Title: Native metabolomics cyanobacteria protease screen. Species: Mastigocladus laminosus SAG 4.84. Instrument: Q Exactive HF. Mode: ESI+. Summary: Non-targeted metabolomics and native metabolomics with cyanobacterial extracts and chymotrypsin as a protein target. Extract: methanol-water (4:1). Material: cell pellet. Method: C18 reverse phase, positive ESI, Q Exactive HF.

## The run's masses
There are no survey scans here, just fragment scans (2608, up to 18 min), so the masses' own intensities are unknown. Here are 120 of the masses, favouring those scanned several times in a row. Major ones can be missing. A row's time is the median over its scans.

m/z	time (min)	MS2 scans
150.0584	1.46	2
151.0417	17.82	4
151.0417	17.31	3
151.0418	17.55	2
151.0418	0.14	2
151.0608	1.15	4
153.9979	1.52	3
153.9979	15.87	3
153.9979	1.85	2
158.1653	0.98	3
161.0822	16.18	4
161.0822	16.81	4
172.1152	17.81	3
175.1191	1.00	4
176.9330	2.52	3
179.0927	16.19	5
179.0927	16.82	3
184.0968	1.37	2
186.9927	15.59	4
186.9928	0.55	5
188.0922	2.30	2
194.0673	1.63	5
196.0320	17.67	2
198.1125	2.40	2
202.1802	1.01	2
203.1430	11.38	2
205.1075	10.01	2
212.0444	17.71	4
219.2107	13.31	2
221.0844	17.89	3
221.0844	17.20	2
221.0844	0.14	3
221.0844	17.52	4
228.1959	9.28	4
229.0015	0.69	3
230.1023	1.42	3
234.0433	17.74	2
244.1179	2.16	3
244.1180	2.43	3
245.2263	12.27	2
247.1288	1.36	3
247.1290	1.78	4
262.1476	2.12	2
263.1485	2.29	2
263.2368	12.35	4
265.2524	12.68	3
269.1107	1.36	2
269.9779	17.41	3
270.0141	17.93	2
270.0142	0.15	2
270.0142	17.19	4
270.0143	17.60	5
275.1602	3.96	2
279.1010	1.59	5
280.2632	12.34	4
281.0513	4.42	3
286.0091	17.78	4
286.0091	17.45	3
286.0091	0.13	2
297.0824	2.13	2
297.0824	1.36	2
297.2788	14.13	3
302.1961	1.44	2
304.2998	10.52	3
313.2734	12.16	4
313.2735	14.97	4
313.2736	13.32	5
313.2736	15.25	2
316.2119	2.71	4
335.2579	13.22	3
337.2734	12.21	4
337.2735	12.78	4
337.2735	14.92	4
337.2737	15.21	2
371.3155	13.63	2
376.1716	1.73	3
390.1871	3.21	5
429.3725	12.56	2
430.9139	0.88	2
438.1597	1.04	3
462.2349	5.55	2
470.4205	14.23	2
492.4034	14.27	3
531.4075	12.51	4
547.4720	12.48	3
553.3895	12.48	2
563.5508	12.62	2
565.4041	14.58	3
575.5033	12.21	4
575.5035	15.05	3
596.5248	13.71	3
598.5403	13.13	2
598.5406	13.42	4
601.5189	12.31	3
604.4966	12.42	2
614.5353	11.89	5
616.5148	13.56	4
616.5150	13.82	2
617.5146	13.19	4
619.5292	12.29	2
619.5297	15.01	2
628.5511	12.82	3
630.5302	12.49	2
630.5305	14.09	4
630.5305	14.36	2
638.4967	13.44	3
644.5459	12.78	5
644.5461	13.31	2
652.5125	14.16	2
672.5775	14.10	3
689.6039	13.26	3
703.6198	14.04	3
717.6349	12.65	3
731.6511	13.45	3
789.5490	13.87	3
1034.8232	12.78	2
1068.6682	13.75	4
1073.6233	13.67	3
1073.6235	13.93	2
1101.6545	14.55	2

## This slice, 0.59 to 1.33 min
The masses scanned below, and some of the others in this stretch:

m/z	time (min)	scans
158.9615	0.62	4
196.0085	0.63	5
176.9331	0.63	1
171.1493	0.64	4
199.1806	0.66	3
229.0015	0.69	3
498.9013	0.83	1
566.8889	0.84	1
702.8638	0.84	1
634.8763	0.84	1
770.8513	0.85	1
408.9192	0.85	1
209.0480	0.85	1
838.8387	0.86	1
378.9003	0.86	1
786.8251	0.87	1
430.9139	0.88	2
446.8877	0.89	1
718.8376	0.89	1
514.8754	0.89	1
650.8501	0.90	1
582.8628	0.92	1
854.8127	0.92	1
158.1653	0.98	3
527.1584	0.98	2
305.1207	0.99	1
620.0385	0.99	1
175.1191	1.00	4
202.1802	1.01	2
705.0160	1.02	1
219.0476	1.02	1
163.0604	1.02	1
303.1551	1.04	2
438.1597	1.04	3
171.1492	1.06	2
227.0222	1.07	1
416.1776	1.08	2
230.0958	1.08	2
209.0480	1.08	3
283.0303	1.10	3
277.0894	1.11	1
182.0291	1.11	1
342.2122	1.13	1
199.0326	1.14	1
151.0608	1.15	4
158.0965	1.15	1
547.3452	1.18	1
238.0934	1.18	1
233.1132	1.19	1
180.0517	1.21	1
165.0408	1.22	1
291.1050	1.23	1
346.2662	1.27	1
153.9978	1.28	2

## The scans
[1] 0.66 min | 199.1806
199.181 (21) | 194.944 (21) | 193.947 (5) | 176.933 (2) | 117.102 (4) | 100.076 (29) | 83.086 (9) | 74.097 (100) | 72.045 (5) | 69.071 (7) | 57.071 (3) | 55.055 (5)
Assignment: Likely formula C11H22N2O ([M+H]+, ion C11H23N2O+).
Structure candidates for C11H22N2O [M+H]+, most likely first:
  3-cyclohexyl-1,1-diethylurea, CCN(CC)C(=O)NC1CCCCC1: 20%
  none of these: 80%
Fragment ions:
  199.181: precursor
  100.076: C5H10NO+
  83.086: C6H11+
  74.097: C4H12N+
  72.045: C3H6NO+
  69.071: C5H9+
  55.055: C4H7+

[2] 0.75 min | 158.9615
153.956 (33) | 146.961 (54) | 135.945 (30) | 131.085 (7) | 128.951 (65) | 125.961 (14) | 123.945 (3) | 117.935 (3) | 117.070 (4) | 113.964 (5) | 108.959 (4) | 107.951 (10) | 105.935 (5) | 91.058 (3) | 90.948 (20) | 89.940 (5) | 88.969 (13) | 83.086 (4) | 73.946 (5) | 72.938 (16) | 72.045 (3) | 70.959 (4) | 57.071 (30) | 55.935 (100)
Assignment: Reads as salt cluster ion.

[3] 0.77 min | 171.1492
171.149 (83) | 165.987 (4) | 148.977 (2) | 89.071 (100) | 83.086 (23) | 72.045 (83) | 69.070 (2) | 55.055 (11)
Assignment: Likely formula C9H18N2O ([M+H]+, ion C9H19N2O+).
Structure candidates for C9H18N2O [M+H]+, most likely first:
  3-Cyclohexyl-1,1-dimethylurea, CN(C)C(=O)NC1CCCCC1: 28%
  none of these: 72%
Fragment ions:
  171.149: precursor
  89.071: C3H9N2O+
  83.086: C6H11+
  72.045: C3H6NO+
  55.055: C4H7+

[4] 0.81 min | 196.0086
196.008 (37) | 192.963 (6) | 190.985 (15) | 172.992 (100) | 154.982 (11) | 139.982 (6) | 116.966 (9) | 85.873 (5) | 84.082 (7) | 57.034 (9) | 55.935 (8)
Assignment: Reads as inorganic or metal-containing ion.

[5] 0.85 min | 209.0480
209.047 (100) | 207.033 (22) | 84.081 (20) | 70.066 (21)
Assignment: Reads as siloxane background ion. This scan alone may not settle the call.

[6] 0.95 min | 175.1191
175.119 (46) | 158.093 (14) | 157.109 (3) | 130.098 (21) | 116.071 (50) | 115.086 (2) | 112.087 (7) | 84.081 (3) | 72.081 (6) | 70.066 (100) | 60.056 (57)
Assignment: [M+H]+, C6H14N4O2, N=C(N)NCCCC(N)C(=O)O, Arginine [level 2] No standard was run, so an isomer is possible.
Fragment ions:
  175.119: precursor
  158.093: C6H12N3O2+
  157.109: C6H13N4O+
  130.098: C5H12N3O+
  116.071: C5H10NO2+ from *CCCC(N)C(=O)O
  115.086: C5H11N2O+
  112.087: C5H10N3+
  72.081: C4H10N+
  70.066: C4H8N+

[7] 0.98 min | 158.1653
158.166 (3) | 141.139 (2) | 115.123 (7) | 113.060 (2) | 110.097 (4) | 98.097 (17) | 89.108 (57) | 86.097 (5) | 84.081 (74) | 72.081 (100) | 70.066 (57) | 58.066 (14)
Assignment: Likely formula C8H19N3 ([M+H]+, ion C8H20N3+). Class: Organonitrogen compounds.
Structure candidates for C8H19N3 [M+H]+, most likely first:
  NCC=CCNCCCCN (in silico): 15%
  CNCCCNCC=CCN (in silico): 3%
  none of these: 82%
Fragment ions:
  158.166: precursor
  115.123: C6H15N2+
  98.097: C6H12N+
  89.108: C4H13N2+
  86.097: C5H12N+
  84.081: C5H10N+
  72.081: C4H10N+
  70.066: C4H8N+
  58.066: C3H8N+

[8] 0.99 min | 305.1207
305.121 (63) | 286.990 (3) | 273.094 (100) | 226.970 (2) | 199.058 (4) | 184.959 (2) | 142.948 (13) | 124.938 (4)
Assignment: Losses from the precursor: CH4O to 273.094. Ranked ion formulas (unconfirmed): C17H21O3S+ 0.46; C11H22NaO8+ 0.12. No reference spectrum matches.

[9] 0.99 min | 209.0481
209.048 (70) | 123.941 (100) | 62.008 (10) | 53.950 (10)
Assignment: Reads as siloxane background ion. This scan alone may not settle the call.

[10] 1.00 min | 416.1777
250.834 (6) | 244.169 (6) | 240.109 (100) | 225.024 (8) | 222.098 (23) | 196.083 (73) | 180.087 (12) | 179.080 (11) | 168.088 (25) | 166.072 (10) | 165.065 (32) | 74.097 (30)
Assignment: Likely formula C16H25N5O8 ([M+H]+, ion C16H26N5O8+).
Fragment ions:
  222.098: C8H16NO6+
  180.087: C6H14NO5+
  165.065: C6H7N5O+•
  74.097: C4H12N+

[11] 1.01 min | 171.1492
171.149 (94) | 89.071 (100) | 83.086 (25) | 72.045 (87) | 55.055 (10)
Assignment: Likely formula C9H18N2O ([M+H]+, ion C9H19N2O+).
Structure candidates for C9H18N2O [M+H]+, most likely first:
  3-Cyclohexyl-1,1-dimethylurea, CN(C)C(=O)NC1CCCCC1: 28%
  none of these: 72%
Fragment ions:
  171.149: precursor
  89.071: C3H9N2O+
  83.086: C6H11+
  72.045: C3H6NO+
  55.055: C4H7+

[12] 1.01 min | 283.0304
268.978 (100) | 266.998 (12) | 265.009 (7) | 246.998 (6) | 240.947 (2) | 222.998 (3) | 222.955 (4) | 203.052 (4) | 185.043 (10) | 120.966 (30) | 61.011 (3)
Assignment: Reads as inorganic or metal-containing ion. This scan alone may not settle the call.

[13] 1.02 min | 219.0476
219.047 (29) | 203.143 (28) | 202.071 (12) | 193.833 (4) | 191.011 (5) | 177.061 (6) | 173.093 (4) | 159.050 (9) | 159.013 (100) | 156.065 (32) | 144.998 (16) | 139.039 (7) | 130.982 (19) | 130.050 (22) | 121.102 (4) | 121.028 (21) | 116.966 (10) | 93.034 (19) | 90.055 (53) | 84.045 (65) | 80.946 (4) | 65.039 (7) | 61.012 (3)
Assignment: Low-mass fragments fit 93.034 C6H5O+, 84.045 C4H6NO+, 65.039 C5H5+. Commonly read as 84.045 (glutamate or glutamine fragment), though other structures fit. Formula: undetermined. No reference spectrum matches.

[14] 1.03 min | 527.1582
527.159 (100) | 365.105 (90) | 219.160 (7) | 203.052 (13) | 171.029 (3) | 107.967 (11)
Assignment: Likely formula C18H32O16 ([M+Na]+, ion C18H32NaO16+).

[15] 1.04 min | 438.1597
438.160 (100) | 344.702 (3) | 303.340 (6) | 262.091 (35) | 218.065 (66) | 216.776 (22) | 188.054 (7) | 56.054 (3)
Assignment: Comes out with scan 10, and the two masses fit one molecule, C16H25N5O8, as [M+H]+ there and [M+Na]+ here. That would make the ion C16H25N5NaO8+.

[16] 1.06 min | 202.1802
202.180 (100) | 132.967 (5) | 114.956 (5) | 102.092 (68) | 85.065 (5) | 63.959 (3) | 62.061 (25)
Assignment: Likely 4-Hydroxy-1-(2-hydroxyethyl)-2,2,6,6-tetramethylpiperidine, CC1(C)CC(O)CC(C)(C)N1CCO (C11H23NO2, [M+H]+).
Structure candidates for C11H23NO2 [M+H]+, most likely first:
  4-Hydroxy-1-(2-hydroxyethyl)-2,2,6,6-tetramethylpiperidine, CC1(C)CC(O)CC(C)(C)N1CCO: 77%
  1-(2-hydroxyethyl)-2,2,5,6-tetramethylpiperidin-4-ol, CC1C(O)CC(C)(C)N(CCO)C1C: 4%
  1-(2-hydroxyethyl)-2,2,5,5-tetramethylpiperidin-4-ol, CC1(C)CN(CCO)C(C)(C)CC1O: 4%
  none of these: 15%
Fragment ions:
  202.180: precursor
  102.092: C5H12NO+
  85.065: C5H9O+
  62.061: C2H8NO+

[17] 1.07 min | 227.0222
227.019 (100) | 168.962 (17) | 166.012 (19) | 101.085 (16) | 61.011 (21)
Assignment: Reads as inorganic or metal-containing ion. This scan alone may not settle the call.

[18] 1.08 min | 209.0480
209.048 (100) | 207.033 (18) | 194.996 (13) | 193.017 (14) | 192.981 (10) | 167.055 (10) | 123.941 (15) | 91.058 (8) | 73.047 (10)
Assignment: Reads as siloxane background ion.

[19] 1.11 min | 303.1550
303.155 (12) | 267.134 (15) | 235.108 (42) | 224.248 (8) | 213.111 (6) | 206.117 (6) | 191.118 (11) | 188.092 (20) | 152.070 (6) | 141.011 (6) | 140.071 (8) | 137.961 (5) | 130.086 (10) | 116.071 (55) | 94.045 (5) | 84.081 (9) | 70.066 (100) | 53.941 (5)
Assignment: Likely formula C13H22N2O6 ([M+H]+, ion C13H23N2O6+).
Structure candidates for C13H22N2O6 [M+H]+, most likely first:
  Mycosporine-ornithine, COC1=C(NCCCC(N)C(=O)O)CC(O)(CO)CC1=O: 48%
  Mycosporine glutaminol, COC1=C(NC(CO)CCC(N)=O)CC(O)(CO)CC1=O: 12%
  none of these: 40%
Fragment ions:
  303.155: precursor
  267.134: C13H19N2O4+
  235.108: C12H15N2O3+
  191.118: C11H15N2O+
  188.092: C8H14NO4+
  140.071: C7H10NO2+
  130.086: C6H12NO2+
  116.071: C5H10NO2+
  84.081: C5H10N+
  70.066: C4H8N+

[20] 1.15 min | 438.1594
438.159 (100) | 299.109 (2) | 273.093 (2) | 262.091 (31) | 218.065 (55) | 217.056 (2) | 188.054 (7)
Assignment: Elutes with scan 10, and the two masses fit one molecule, C16H25N5O8, as [M+H]+ there and [M+Na]+ here. That would make the ion C16H25N5NaO8+.

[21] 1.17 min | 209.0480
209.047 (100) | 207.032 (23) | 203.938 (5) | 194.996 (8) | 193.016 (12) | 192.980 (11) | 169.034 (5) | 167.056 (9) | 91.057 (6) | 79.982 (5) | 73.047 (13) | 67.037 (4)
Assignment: Reads as siloxane background ion.

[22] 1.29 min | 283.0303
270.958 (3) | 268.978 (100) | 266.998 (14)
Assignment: Reads as inorganic or metal-containing ion.

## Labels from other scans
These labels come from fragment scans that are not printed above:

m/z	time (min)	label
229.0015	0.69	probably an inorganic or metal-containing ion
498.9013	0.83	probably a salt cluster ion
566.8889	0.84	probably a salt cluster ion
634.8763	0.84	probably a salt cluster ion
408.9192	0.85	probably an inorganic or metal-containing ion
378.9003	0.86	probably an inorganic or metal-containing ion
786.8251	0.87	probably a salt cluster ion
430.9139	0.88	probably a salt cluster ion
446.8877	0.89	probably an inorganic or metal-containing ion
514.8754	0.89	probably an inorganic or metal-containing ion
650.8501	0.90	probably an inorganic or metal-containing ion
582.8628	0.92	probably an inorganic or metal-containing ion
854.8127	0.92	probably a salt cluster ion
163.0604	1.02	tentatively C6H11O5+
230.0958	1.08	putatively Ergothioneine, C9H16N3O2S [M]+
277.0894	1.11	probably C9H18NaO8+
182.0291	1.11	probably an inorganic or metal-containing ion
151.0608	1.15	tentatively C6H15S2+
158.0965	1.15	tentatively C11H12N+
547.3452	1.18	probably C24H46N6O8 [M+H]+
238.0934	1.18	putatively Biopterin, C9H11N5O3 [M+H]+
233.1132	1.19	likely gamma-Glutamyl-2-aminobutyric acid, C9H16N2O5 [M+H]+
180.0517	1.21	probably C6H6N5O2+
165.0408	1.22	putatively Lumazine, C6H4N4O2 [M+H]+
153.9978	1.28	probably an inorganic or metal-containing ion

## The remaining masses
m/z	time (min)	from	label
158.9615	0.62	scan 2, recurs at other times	probably a salt cluster ion (perhaps background, or a peak's tail)
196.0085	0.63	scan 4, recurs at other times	probably an inorganic or metal-containing ion (perhaps background, or a peak's tail)
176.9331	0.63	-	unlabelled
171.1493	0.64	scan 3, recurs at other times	probably C9H18N2O [M+H]+ (perhaps background, or a peak's tail)
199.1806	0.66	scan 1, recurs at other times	probably C11H22N2O [M+H]+ (perhaps background, or a peak's tail)
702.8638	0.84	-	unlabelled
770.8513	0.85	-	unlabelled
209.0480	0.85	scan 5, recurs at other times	probably a siloxane background ion (perhaps background, or a peak's tail)
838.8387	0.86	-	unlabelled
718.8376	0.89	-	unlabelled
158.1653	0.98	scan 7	probably C8H19N3 [M+H]+
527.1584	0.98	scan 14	probably C18H32O16 [M+Na]+
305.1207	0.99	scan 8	unlabelled
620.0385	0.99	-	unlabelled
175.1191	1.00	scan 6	putatively Arginine, C6H14N4O2 [M+H]+
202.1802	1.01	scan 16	likely 4-Hydroxy-1-(2-hydroxyethyl)-2,2,6,6-tetramethylpiperidine, C11H23NO2 [M+H]+, usually a lab contaminant
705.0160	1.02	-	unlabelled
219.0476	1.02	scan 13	unlabelled
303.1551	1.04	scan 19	probably C13H22N2O6 [M+H]+
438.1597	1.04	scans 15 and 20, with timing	probably [M+Na]+ of the molecule that gives 416.1776 (C16H25N5O8)
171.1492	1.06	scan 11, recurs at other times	probably C9H18N2O [M+H]+ (perhaps background, or a peak's tail)
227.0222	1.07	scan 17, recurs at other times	probably an inorganic or metal-containing ion (perhaps background, or a peak's tail)
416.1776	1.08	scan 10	probably C16H25N5O8 [M+H]+
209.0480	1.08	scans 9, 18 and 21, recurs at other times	probably a siloxane background ion (perhaps background, or a peak's tail)
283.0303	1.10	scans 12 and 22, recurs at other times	probably an inorganic or metal-containing ion (perhaps background, or a peak's tail)
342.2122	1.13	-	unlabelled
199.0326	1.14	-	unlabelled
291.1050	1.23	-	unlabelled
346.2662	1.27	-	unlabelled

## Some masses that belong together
- At 1.08 min, 2 masses probably come from one molecule, C16H25N5O8: 416.1776 [M+H]+ and 438.1597 [M+Na]+.